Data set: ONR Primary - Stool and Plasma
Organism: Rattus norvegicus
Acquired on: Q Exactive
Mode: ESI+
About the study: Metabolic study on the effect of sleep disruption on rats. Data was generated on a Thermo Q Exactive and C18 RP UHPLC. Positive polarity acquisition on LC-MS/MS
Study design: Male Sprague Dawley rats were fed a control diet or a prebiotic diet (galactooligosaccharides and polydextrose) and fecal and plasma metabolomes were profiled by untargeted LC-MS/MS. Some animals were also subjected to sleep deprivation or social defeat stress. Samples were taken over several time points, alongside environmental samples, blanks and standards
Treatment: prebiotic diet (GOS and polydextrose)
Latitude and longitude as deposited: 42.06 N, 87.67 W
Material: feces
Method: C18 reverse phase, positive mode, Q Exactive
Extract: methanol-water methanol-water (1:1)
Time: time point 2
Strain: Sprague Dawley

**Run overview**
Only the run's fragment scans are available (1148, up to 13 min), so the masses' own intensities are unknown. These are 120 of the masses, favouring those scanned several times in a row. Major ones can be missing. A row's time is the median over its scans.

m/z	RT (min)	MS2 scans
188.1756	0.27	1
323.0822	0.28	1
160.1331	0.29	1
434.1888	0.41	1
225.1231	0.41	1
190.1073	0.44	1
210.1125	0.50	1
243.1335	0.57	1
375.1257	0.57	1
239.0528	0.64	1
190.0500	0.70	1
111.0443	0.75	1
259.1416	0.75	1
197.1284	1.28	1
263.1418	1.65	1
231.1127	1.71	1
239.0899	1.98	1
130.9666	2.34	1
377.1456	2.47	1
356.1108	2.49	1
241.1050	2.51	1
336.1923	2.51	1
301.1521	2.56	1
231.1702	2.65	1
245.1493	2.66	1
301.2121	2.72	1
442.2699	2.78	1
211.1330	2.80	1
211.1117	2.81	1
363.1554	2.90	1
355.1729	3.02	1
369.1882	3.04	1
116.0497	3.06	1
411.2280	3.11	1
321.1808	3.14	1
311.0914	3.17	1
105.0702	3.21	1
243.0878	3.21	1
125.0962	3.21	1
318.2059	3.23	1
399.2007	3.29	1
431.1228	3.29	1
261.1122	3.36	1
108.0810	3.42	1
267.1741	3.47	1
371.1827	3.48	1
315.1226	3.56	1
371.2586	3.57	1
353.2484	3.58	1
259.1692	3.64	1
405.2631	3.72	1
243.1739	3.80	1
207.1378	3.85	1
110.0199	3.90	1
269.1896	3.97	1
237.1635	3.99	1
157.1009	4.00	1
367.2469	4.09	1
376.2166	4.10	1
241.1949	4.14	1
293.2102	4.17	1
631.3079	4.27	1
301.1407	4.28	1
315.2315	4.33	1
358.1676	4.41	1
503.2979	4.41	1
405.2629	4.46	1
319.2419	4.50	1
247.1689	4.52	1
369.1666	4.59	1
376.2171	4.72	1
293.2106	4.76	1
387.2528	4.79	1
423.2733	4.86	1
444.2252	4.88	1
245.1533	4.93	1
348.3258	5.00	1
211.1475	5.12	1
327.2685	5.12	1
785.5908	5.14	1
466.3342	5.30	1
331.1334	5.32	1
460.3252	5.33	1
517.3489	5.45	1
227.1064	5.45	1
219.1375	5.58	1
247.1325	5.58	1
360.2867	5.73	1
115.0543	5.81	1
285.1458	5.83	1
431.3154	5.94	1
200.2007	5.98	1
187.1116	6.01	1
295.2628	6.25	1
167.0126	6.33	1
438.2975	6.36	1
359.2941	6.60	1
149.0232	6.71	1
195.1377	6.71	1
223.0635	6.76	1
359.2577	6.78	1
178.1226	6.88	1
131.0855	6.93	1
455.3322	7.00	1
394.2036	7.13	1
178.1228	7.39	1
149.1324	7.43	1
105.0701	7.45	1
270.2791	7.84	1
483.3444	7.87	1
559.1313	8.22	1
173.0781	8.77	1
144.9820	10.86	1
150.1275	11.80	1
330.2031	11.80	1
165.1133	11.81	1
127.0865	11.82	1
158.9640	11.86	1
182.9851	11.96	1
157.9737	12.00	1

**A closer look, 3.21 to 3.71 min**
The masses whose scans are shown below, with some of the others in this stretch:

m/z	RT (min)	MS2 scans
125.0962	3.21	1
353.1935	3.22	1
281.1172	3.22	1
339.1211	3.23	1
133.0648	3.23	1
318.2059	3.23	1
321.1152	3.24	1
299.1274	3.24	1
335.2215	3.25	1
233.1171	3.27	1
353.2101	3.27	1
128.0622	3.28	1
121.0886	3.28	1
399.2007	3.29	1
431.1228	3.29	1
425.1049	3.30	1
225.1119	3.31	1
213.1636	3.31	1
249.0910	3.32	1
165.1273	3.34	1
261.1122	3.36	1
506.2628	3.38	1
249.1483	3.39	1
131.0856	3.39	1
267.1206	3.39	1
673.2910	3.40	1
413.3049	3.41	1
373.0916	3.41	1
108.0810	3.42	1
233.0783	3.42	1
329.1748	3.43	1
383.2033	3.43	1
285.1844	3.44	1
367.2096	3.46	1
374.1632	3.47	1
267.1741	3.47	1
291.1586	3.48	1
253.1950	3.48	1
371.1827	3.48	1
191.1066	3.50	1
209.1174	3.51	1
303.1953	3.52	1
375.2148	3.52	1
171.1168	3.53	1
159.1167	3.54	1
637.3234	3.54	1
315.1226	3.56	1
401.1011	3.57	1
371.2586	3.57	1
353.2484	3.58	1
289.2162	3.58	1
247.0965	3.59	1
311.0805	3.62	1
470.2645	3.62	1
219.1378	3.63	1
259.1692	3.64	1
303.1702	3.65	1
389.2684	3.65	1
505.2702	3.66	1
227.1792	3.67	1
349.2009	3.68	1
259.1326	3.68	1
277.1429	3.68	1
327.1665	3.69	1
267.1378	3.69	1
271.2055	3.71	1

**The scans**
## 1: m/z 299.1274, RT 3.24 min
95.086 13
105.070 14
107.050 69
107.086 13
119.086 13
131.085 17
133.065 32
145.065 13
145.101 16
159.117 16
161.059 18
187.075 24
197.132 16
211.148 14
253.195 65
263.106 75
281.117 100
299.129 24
Composition C18H19O4+; not identified further.
Peak assignments: 95.086 C7H11+ | 105.070 C8H9+ | 107.050 C7H7O+ | 107.086 C8H11+ | 119.086 C9H11+ | 131.085 C10H11+ | 133.065 C9H9O+ | 145.065 C10H9O+ | 145.101 C11H13+ | 159.117 C12H15+ | 161.059 C10H9O2+ | 187.075 C12H11O2+ | 197.132 C15H17+ | 211.148 C16H19+ (C2O4 lost) | 263.106 C18H15O2+ (2 H2O lost) | 281.117 C18H17O3+ (H2O lost) | 299.129 C18H19O4+ precursor

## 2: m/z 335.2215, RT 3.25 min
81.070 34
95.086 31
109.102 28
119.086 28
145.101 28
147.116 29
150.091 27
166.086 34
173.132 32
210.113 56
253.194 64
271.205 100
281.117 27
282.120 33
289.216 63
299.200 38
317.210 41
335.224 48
Composition C20H31O4+; not identified further.
Peak assignments: 81.070 C6H9+ | 95.086 C7H11+ | 109.102 C8H13+ | 119.086 C9H11+ | 145.101 C11H13+ | 147.116 C11H15+ | 173.132 C13H17+ | 253.194 C19H25+ | 271.205 C19H27O+ (CH2O2 + H2O lost) | 289.216 C19H29O2+ (CH2O2 lost) | 299.200 C20H27O2+ (2 H2O lost) | 335.224 C20H31O4+ precursor

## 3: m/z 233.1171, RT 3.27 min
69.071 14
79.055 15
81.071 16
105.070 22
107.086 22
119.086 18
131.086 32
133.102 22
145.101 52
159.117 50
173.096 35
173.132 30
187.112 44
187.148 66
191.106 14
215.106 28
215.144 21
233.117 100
Composition C14H17O3+; not identified further.
Peak assignments: 69.071 C5H9+ | 79.055 C6H7+ | 81.071 C6H9+ | 105.070 C8H9+ | 107.086 C8H11+ | 119.086 C9H11+ | 131.086 C10H11+ | 133.102 C10H13+ | 145.101 C11H13+ (C3H4O3 lost) | 159.117 C12H15+ (C2H2O3 lost) | 173.096 C12H13O+ (C2H4O2 lost) | 187.112 C13H15O+ (CH2O2 lost) | 191.106 C12H15O2+ (C2H2O lost) | 215.106 C14H15O2+ (H2O lost) | 233.117 C14H17O3+ precursor

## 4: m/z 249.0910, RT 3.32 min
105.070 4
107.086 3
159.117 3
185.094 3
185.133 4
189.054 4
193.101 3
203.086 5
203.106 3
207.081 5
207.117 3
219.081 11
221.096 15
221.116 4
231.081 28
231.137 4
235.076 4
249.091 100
Composition C17H13O2+; not identified further.
Peak assignments: 193.101 C15H13+ (C2O2 lost) | 203.086 C16H11+ (CH2O2 lost) | 207.081 C15H11O+ (C2H2O lost) | 219.081 C16H11O+ (CH2O lost) | 221.096 C16H13O+ (CO lost) | 231.081 C17H11O+ (H2O lost) | 235.076 C16H11O2+ (CH2 lost) | 249.091 C17H13O2+ precursor

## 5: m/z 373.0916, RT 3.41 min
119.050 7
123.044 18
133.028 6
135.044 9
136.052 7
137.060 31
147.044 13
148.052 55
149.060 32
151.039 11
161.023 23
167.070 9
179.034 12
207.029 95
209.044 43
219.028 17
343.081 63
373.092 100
Likely formula C19H16O8 ([M+H]+, ion C19H17O8+). Class: Coumarinolignans.
Peak assignments: 119.050 C8H7O+ | 123.044 C7H7O2+ | 133.028 C8H5O2+ | 135.044 C8H7O2+ | 137.060 C8H9O2+ | 147.044 C9H7O2+ | 148.052 C9H8O2+• | 149.060 C9H9O2+ | 151.039 C8H7O3+ | 161.023 C9H5O3+ | 167.070 C9H11O3+ | 179.034 C9H7O4+ | 207.029 C10H7O5+ | 209.044 C10H9O5+ | 219.028 C11H7O5+ | 343.081 C18H15O7+ (CH2O lost) | 373.092 C19H17O8+ precursor
Chance of each structure for C19H16O8 [M+H]+: 0.14 COc1c2c(cc3ccc(=O)oc13)OC(c1ccc(O)c(O)c1)C(CO)O2 | 0.05 COc1cc2ccc(=O)oc2c2c1OC(c1ccc(O)c(O)c1)C(CO)O2 (in silico) | 0.03 COc1cc2ccc(=O)oc2c2c1OC(CO)C(c1ccc(O)c(O)c1)O2 (in silico) | 0.78 something else

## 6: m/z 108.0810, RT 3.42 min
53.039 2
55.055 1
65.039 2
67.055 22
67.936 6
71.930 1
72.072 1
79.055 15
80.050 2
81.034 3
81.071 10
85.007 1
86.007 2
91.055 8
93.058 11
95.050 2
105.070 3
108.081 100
Composition C7H10N+; not identified further.
Peak assignments: 53.039 C4H5+ (C3H5N lost) | 55.055 C4H7+ (C3H3N lost) | 65.039 C5H5+ (C2H5N lost) | 67.055 C5H7+ (C2H3N lost) | 79.055 C6H7+ (CH3N lost) | 80.050 C5H6N+ (C2H4 lost) | 81.071 C6H9+ (HCN lost) | 91.055 C7H7+ (NH3 lost) | 93.058 C6H7N+• | 108.081 C7H10N+ precursor

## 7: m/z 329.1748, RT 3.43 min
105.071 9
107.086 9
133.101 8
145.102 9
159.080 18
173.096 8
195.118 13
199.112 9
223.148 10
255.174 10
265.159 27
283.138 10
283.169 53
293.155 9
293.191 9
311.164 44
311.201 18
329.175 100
Composition C20H25O4+; not identified further.
Peak assignments: 105.071 C8H9+ | 107.086 C8H11+ | 133.101 C10H13+ | 145.102 C11H13+ | 159.080 C11H11O+ | 173.096 C12H13O+ | 195.118 C15H15+ | 199.112 C14H15O+ | 223.148 C17H19+ | 255.174 C18H23O+ (C2H2O3 lost) | 265.159 C19H21O+ (CH2O2 + H2O lost) | 283.169 C19H23O2+ (CH2O2 lost) | 311.164 C20H23O3+ (H2O lost) | 329.175 C20H25O4+ precursor

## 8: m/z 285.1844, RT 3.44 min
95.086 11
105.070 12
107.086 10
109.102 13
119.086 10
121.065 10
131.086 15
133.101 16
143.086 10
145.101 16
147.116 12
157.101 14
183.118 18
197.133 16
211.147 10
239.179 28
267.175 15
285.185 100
Composition C19H25O2+; not identified further.
Peak assignments: 95.086 C7H11+ | 105.070 C8H9+ | 107.086 C8H11+ | 109.102 C8H13+ | 119.086 C9H11+ | 121.065 C8H9O+ | 131.086 C10H11+ | 133.101 C10H13+ | 143.086 C11H11+ | 145.101 C11H13+ | 147.116 C11H15+ | 157.101 C12H13+ | 183.118 C14H15+ | 197.133 C15H17+ (C4H8O2 lost) | 211.147 C16H19+ (C3H6O2 lost) | 239.179 C18H23+ (CH2O2 lost) | 267.175 C19H23O+ (H2O lost) | 285.185 C19H25O2+ precursor

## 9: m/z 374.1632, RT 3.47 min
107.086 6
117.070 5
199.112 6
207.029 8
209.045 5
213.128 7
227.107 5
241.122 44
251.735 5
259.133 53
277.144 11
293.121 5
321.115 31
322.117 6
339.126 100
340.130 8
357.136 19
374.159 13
Likely formula C17H24O6S ([M+NH4]+, ion C17H28NO6S+).
Peak assignments: 107.086 C8H11+ | 117.070 C9H9+ | 199.112 C14H15O+ | 209.045 C10H9O5+ | 213.128 C15H17O+ | 227.107 C15H15O2+ | 241.122 C16H17O2+ | 259.133 C16H19O3+ | 277.144 C16H21O4+ | 293.121 C16H21O3S+ | 321.115 C17H21O4S+ (2 H2O + NH3 lost) | 339.126 C17H23O5S+ (H2O + NH3 lost) | 357.136 C17H25O6S+ (NH3 lost) | 374.159 C17H28NO6S+ precursor

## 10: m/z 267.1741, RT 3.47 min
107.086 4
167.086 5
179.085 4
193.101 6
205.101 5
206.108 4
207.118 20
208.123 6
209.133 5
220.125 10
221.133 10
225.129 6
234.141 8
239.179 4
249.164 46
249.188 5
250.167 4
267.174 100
Composition C19H23O+; not identified further.
Peak assignments: 107.086 C8H11+ | 167.086 C13H11+ | 179.085 C14H11+ (C5H12O lost) | 193.101 C15H13+ (C4H10O lost) | 205.101 C16H13+ | 207.118 C16H15+ (C3H8O lost) | 209.133 C16H17+ (C3H6O lost) | 220.125 C17H16+• | 221.133 C17H17+ (C2H6O lost) | 234.141 C18H18+• | 239.179 C18H23+ (CO lost) | 249.164 C19H21+ (H2O lost) | 267.174 C19H23O+ precursor

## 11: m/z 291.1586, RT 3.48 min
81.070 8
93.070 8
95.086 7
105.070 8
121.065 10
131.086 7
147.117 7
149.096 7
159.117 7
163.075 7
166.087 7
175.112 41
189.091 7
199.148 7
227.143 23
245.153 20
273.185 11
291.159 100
Ion formula probably C17H23O4+.
Peak assignments: 81.070 C6H9+ | 93.070 C7H9+ | 95.086 C7H11+ | 105.070 C8H9+ | 121.065 C8H9O+ | 131.086 C10H11+ | 147.117 C11H15+ | 149.096 C10H13O+ | 159.117 C12H15+ | 163.075 C10H11O2+ | 175.112 C12H15O+ | 189.091 C12H13O2+ | 199.148 C15H19+ (C2H4O4 lost) | 227.143 C16H19O+ (CH2O2 + H2O lost) | 245.153 C16H21O2+ (CH2O2 lost) | 291.159 C17H23O4+ precursor

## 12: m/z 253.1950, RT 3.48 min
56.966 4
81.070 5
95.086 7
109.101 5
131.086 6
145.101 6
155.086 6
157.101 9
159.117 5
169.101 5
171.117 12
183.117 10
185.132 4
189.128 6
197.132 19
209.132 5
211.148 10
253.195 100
Composition C19H25+; not identified further.
Peak assignments: 81.070 C6H9+ | 95.086 C7H11+ | 109.101 C8H13+ | 131.086 C10H11+ | 145.101 C11H13+ | 155.086 C12H11+ (C7H14 lost) | 157.101 C12H13+ (C7H12 lost) | 159.117 C12H15+ (C7H10 lost) | 169.101 C13H13+ (C6H12 lost) | 171.117 C13H15+ (C6H10 lost) | 183.117 C14H15+ (C5H10 lost) | 197.132 C15H17+ (C4H8 lost) | 209.132 C16H17+ (C3H8 lost) | 211.148 C16H19+ (C3H6 lost) | 253.195 C19H25+ precursor

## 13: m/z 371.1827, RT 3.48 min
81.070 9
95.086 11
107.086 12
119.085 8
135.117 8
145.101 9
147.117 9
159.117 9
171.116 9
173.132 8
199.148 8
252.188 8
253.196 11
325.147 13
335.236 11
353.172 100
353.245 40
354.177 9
Likely formula C20H28O5 ([M+Na]+, ion C20H28NaO5+).
Peak assignments: 81.070 C6H9+ | 95.086 C7H11+ | 107.086 C8H11+ | 119.085 C9H11+ | 135.117 C10H15+ | 145.101 C11H13+ | 147.117 C11H15+ | 159.117 C12H15+ | 171.116 C13H15+ | 173.132 C13H17+ | 199.148 C15H19+ | 353.172 C20H26NaO4+ (H2O lost)

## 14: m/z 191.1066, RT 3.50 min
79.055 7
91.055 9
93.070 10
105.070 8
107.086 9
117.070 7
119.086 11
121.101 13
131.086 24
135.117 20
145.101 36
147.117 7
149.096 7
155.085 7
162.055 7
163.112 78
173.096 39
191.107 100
Composition C12H15O2+; not identified further.
Peak assignments: 79.055 C6H7+ | 91.055 C7H7+ | 93.070 C7H9+ (C5H6O2 lost) | 105.070 C8H9+ (C4H6O2 lost) | 107.086 C8H11+ (C4H4O2 lost) | 117.070 C9H9+ (C3H6O2 lost) | 119.086 C9H11+ (C3H4O2 lost) | 121.101 C9H13+ (C3H2O2 lost) | 131.086 C10H11+ (C2H4O2 lost) | 135.117 C10H15+ (C2O2 lost) | 145.101 C11H13+ (CH2O2 lost) | 147.117 C11H15+ (CO2 lost) | 149.096 C10H13O+ (C2H2O lost) | 155.085 C12H11+ (2 H2O lost) | 163.112 C11H15O+ (CO lost) | 173.096 C12H13O+ (H2O lost) | 191.107 C12H15O2+ precursor

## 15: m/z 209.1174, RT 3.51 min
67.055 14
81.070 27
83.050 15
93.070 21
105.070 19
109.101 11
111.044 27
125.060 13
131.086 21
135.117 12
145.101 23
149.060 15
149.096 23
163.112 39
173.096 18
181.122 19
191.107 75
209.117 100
Composition C12H17O3+; not identified further.
Peak assignments: 67.055 C5H7+ | 81.070 C6H9+ | 83.050 C5H7O+ | 93.070 C7H9+ | 105.070 C8H9+ | 109.101 C8H13+ | 111.044 C6H7O2+ (C6H10O lost) | 125.060 C7H9O2+ (C5H8O lost) | 131.086 C10H11+ (C2H6O3 lost) | 135.117 C10H15+ (C2H2O3 lost) | 145.101 C11H13+ (CH2O2 + H2O lost) | 149.060 C9H9O2+ (C3H8O lost) | 149.096 C10H13O+ (C2H4O2 lost) | 163.112 C11H15O+ (CH2O2 lost) | 173.096 C12H13O+ (2 H2O lost) | 181.122 C11H17O2+ (CO lost) | 191.107 C12H15O2+ (H2O lost) | 209.117 C12H17O3+ precursor

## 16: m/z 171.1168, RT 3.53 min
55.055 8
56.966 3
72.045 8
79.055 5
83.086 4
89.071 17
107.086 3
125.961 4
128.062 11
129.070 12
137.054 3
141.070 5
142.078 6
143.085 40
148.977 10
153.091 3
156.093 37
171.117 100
Composition C13H15+; not identified further.
Peak assignments: 55.055 C4H7+ | 79.055 C6H7+ (C7H8 lost) | 83.086 C6H11+ (C7H4 lost) | 107.086 C8H11+ (C5H4 lost) | 128.062 C10H8+• | 129.070 C10H9+ (C3H6 lost) | 141.070 C11H9+ (C2H6 lost) | 142.078 C11H10+• | 143.085 C11H11+ (C2H4 lost) | 156.093 C12H12+• | 171.117 C13H15+ precursor

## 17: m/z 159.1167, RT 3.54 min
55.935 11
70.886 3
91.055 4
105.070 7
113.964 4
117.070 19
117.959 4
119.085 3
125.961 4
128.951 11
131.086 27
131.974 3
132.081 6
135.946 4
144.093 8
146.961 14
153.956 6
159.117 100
Composition C12H15+; not identified further.
Peak assignments: 91.055 C7H7+ (C5H8 lost) | 105.070 C8H9+ (C4H6 lost) | 117.070 C9H9+ (C3H6 lost) | 119.085 C9H11+ (C3H4 lost) | 131.086 C10H11+ (C2H4 lost) | 144.093 C11H12+• | 159.117 C12H15+ precursor
Chance of each structure for C12H16O [M+H-H2O]+: 0.09 4,6-dimethyl-1,2,3,4-tetrahydronaphthalen-1-ol, Cc1ccc2c(c1)C(C)CCC2O | 0.09 1,6-dimethyl-3,4-dihydro-2H-naphthalen-1-ol, Cc1ccc2c(c1)CCCC2(C)O | 0.05 4,5-dimethyl-1,2,3,4-tetrahydronaphthalen-1-ol, Cc1cccc2c1C(C)CCC2O | 0.03 2,2,5-trimethyl-1,3-dihydroinden-1-ol, Cc1ccc2c(c1)CC(C)(C)C2O | 0.74 something else

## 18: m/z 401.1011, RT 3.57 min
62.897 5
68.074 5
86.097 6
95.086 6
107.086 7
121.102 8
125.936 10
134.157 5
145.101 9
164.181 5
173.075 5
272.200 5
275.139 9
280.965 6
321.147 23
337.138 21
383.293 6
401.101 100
Fragments with one fitting formula: 145.101 C11H13+, 121.102 C9H13+, 107.086 C8H11+, 95.086 C7H11+, 86.097 C5H12N+.

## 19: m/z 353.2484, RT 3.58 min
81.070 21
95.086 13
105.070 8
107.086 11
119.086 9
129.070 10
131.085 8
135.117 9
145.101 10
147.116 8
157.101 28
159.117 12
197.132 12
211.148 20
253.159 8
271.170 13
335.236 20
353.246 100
Composition C24H33O2+; not identified further. Class: Steroids and steroid derivatives.
Peak assignments: 81.070 C6H9+ | 95.086 C7H11+ | 105.070 C8H9+ | 107.086 C8H11+ | 119.086 C9H11+ | 129.070 C10H9+ | 131.085 C10H11+ | 135.117 C10H15+ | 145.101 C11H13+ | 147.116 C11H15+ | 157.101 C12H13+ | 159.117 C12H15+ | 197.132 C15H17+ | 211.148 C16H19+ | 253.159 C18H21O+ | 271.170 C18H23O2+ (C6H10 lost) | 353.246 C24H33O2+ precursor

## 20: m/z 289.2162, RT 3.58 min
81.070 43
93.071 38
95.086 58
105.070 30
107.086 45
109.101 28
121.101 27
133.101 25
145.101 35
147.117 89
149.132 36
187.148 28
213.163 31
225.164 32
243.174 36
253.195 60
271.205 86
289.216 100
Composition C19H29O2+; not identified further.
Peak assignments: 81.070 C6H9+ | 93.071 C7H9+ | 95.086 C7H11+ | 105.070 C8H9+ | 107.086 C8H11+ | 109.101 C8H13+ | 121.101 C9H13+ | 133.101 C10H13+ | 145.101 C11H13+ | 147.117 C11H15+ | 149.132 C11H17+ | 187.148 C14H19+ | 213.163 C16H21+ (C3H8O2 lost) | 225.164 C17H21+ | 243.174 C17H23O+ (C2H6O lost) | 253.195 C19H25+ (2 H2O lost) | 271.205 C19H27O+ (H2O lost) | 289.216 C19H29O2+ precursor

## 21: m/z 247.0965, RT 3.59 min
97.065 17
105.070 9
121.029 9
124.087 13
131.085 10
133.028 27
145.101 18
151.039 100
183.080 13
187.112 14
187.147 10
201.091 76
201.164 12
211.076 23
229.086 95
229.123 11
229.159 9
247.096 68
Composition C14H15O4+; not identified further.
Peak assignments: 97.065 C6H9O+ | 105.070 C8H9+ | 121.029 C7H5O2+ | 131.085 C10H11+ | 133.028 C8H5O2+ | 145.101 C11H13+ | 151.039 C8H7O3+ (C6H8O lost) | 183.080 C13H11O+ (CH2O2 + H2O lost) | 201.091 C13H13O2+ (CH2O2 lost) | 211.076 C14H11O2+ (2 H2O lost) | 229.086 C14H13O3+ (H2O lost) | 247.096 C14H15O4+ precursor

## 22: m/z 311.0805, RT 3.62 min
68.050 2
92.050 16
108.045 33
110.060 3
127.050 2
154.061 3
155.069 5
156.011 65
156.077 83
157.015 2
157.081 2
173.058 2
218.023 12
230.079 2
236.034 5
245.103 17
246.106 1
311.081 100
Putatively Sulfadimethoxine (C12H14N4O4S, [M+H]+): COc1cc(NS(=O)(=O)c2ccc(N)cc2)nc(OC)n1 Alternative with the same formula: Sulfadoxine (COc1ncnc(NS(=O)(=O)c2ccc(N)cc2)c1OC). (Benzenoids > Benzene and substituted derivatives).
Peak assignments: 92.050 C6H6N+ | 108.045 C6H6NO+ | 110.060 C6H8NO+ | 127.050 C5H7N2O2+ | 154.061 C6H8N3O2+ | 156.011 C6H6NO2S+ | 156.077 C6H10N3O2+ | 218.023 C6H8N3O4S+ (C6H7N lost) | 245.103 C12H13N4O2+ (H2O2S lost) | 311.081 C12H15N4O4S+ precursor

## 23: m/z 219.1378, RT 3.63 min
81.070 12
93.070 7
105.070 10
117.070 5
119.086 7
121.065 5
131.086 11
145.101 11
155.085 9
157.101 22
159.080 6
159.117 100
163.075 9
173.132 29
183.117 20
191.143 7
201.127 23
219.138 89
Composition C14H19O2+; not identified further.
Peak assignments: 81.070 C6H9+ | 93.070 C7H9+ | 105.070 C8H9+ | 117.070 C9H9+ | 119.086 C9H11+ | 121.065 C8H9O+ (C6H10O lost) | 131.086 C10H11+ (C4H8O2 lost) | 145.101 C11H13+ (C3H6O2 lost) | 155.085 C12H11+ | 157.101 C12H13+ (C2H6O2 lost) | 159.080 C11H11O+ (C3H8O lost) | 159.117 C12H15+ (C2H4O2 lost) | 163.075 C10H11O2+ (C4H8 lost) | 173.132 C13H17+ (CH2O2 lost) | 183.117 C14H15+ (2 H2O lost) | 191.143 C13H19O+ (CO lost) | 201.127 C14H17O+ (H2O lost) | 219.138 C14H19O2+ precursor

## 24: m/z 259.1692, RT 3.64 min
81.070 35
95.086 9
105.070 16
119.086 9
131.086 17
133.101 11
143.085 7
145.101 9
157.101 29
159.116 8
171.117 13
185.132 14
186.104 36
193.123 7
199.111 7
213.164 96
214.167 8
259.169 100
Likely formula C17H22O2 ([M+H]+, ion C17H23O2+).
Peak assignments: 81.070 C6H9+ | 95.086 C7H11+ | 105.070 C8H9+ | 119.086 C9H11+ | 131.086 C10H11+ | 133.101 C10H13+ | 143.085 C11H11+ | 145.101 C11H13+ | 157.101 C12H13+ | 159.116 C12H15+ | 171.117 C13H15+ (C4H8O2 lost) | 185.132 C14H17+ (C3H6O2 lost) | 186.104 C13H14O+• | 193.123 C12H17O2+ (C5H6 lost) | 199.111 C14H15O+ (C3H8O lost) | 213.164 C16H21+ (CH2O2 lost) | 259.169 C17H23O2+ precursor
Chance of each structure for C17H22O2 [M+H]+: 0.13 C=C1CCC2C(OC(=O)C23CC3C)C2C(=C)CCC12 | 0.04 C=C1CCC2C(=CCC)C(=O)OC2C2C(=C)CCC12 | 0.83 something else

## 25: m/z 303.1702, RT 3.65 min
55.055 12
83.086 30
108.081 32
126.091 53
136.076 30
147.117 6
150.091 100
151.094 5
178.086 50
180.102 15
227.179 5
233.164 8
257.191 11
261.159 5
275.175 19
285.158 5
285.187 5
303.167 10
Composition C17H23N2O3+; not identified further.
Peak assignments: 55.055 C4H7+ | 83.086 C6H11+ | 108.081 C7H10N+ | 126.091 C7H12NO+ | 136.076 C8H10NO+ | 147.117 C11H15+ | 150.091 C9H12NO+ | 178.086 C10H12NO2+ | 180.102 C10H14NO2+ | 233.164 C14H21N2O+ (C3H2O2 lost) | 261.159 C15H21N2O2+ (C2H2O lost) | 275.175 C16H23N2O2+ (CO lost) | 303.167 C17H23N2O3+ precursor

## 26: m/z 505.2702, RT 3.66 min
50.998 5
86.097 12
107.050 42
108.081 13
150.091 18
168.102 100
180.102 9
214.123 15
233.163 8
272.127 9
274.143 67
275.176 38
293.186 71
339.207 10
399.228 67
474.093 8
Ion formula probably C30H37N2O5+.
Peak assignments: 86.097 C5H12N+ | 107.050 C7H7O+ | 108.081 C7H10N+ | 150.091 C9H12NO+ | 168.102 C9H14NO2+ | 180.102 C10H14NO2+ | 214.123 C14H16NO+ | 272.127 C16H18NO3+ | 274.143 C16H20NO3+ | 275.176 C16H23N2O2+ | 293.186 C16H25N2O3+ | 339.207 C21H27N2O2+ | 399.228 C23H31N2O4+

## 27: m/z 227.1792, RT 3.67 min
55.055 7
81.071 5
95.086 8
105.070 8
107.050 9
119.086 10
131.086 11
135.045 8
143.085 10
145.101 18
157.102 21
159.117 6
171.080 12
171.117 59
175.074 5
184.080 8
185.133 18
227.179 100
Composition C17H23+; not identified further.
Peak assignments: 55.055 C4H7+ | 81.071 C6H9+ | 95.086 C7H11+ | 105.070 C8H9+ | 119.086 C9H11+ | 131.086 C10H11+ (C7H12 lost) | 143.085 C11H11+ (C6H12 lost) | 145.101 C11H13+ (C6H10 lost) | 157.102 C12H13+ (C5H10 lost) | 159.117 C12H15+ (C5H8 lost) | 171.117 C13H15+ (C4H8 lost) | 185.133 C14H17+ (C3H6 lost) | 227.179 C17H23+ precursor

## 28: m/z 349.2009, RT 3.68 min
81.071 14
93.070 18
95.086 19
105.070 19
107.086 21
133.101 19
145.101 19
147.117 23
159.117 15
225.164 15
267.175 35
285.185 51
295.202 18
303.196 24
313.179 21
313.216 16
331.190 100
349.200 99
Likely formula C20H28O5 ([M+H]+, ion C20H29O5+).
Peak assignments: 81.071 C6H9+ | 93.070 C7H9+ | 95.086 C7H11+ | 105.070 C8H9+ | 107.086 C8H11+ | 133.101 C10H13+ | 145.101 C11H13+ | 147.117 C11H15+ | 159.117 C12H15+ | 225.164 C17H21+ | 267.175 C19H23O+ | 285.185 C19H25O2+ (CH2O2 + H2O lost) | 303.196 C19H27O3+ (CH2O2 lost) | 313.179 C20H25O3+ (2 H2O lost) | 331.190 C20H27O4+ (H2O lost) | 349.200 C20H29O5+ precursor

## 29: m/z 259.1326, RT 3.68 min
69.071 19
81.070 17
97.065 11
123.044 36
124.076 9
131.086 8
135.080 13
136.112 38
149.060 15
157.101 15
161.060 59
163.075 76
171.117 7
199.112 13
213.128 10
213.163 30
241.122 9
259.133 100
Composition C16H19O3+; not identified further.
Peak assignments: 69.071 C5H9+ | 81.070 C6H9+ | 97.065 C6H9O+ | 123.044 C7H7O2+ | 131.086 C10H11+ | 135.080 C9H11O+ | 149.060 C9H9O2+ | 157.101 C12H13+ | 161.060 C10H9O2+ (C6H10O lost) | 163.075 C10H11O2+ (C6H8O lost) | 171.117 C13H15+ (C3H4O3 lost) | 199.112 C14H15O+ (C2H4O2 lost) | 213.128 C15H17O+ (CH2O2 lost) | 241.122 C16H17O2+ (H2O lost) | 259.133 C16H19O3+ precursor

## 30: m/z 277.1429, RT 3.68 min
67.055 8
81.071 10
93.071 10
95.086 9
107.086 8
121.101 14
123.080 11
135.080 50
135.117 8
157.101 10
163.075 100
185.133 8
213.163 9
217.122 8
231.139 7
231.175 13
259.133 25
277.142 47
Composition C16H21O4+; not identified further.
Peak assignments: 67.055 C5H7+ | 81.071 C6H9+ | 93.071 C7H9+ | 95.086 C7H11+ | 107.086 C8H11+ | 121.101 C9H13+ | 123.080 C8H11O+ | 135.080 C9H11O+ | 135.117 C10H15+ | 157.101 C12H13+ | 163.075 C10H11O2+ | 185.133 C14H17+ (C2H4O4 lost) | 217.122 C14H17O2+ (C2H4O2 lost) | 259.133 C16H19O3+ (H2O lost) | 277.142 C16H21O4+ precursor

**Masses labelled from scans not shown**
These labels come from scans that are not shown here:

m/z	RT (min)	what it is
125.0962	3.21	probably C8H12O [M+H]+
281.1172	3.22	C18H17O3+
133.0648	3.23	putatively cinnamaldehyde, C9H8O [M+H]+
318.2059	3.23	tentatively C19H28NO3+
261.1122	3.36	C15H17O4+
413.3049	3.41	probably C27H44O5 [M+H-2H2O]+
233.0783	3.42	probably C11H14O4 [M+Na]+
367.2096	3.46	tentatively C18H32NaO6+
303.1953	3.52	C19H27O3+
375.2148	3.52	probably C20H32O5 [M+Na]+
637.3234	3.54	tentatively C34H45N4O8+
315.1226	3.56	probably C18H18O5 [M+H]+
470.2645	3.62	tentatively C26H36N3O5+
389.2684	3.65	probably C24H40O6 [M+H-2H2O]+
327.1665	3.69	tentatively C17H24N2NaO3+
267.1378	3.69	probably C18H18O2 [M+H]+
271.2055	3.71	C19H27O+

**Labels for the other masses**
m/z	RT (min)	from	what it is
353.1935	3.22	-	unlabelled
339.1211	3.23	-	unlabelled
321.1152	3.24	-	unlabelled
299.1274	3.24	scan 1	C18H19O4+
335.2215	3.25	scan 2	C20H31O4+
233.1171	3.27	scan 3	C14H17O3+
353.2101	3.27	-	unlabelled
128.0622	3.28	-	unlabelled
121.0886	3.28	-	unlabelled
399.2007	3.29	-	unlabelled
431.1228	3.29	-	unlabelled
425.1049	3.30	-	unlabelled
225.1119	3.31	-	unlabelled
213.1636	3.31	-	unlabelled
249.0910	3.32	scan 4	C17H13O2+
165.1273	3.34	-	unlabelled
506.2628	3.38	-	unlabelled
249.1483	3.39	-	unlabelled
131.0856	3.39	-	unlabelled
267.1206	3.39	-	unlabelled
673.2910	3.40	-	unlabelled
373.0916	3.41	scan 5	probably C19H16O8 [M+H]+
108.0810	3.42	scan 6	C7H10N+
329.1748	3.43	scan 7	C20H25O4+
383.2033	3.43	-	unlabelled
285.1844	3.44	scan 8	C19H25O2+
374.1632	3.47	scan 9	probably C17H24O6S [M+NH4]+
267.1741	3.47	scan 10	C19H23O+
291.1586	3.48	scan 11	tentatively C17H23O4+
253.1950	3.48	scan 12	C19H25+
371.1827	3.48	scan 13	probably C20H28O5 [M+Na]+
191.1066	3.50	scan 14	C12H15O2+
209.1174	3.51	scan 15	C12H17O3+
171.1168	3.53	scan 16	C13H15+
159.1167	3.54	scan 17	C12H15+
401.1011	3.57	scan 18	unlabelled
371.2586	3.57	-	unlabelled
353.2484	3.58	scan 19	C24H33O2+
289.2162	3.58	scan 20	C19H29O2+
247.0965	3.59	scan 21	C14H15O4+
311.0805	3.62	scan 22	putatively Sulfadimethoxine or an isomer, C12H14N4O4S [M+H]+, often an added standard
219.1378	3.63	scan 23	C14H19O2+
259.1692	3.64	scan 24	probably C17H22O2 [M+H]+
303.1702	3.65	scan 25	C17H23N2O3+
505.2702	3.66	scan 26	tentatively C30H37N2O5+
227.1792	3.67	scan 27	C17H23+
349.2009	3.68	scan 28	probably C20H28O5 [M+H]+
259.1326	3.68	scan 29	C16H19O3+
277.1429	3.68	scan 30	C16H21O4+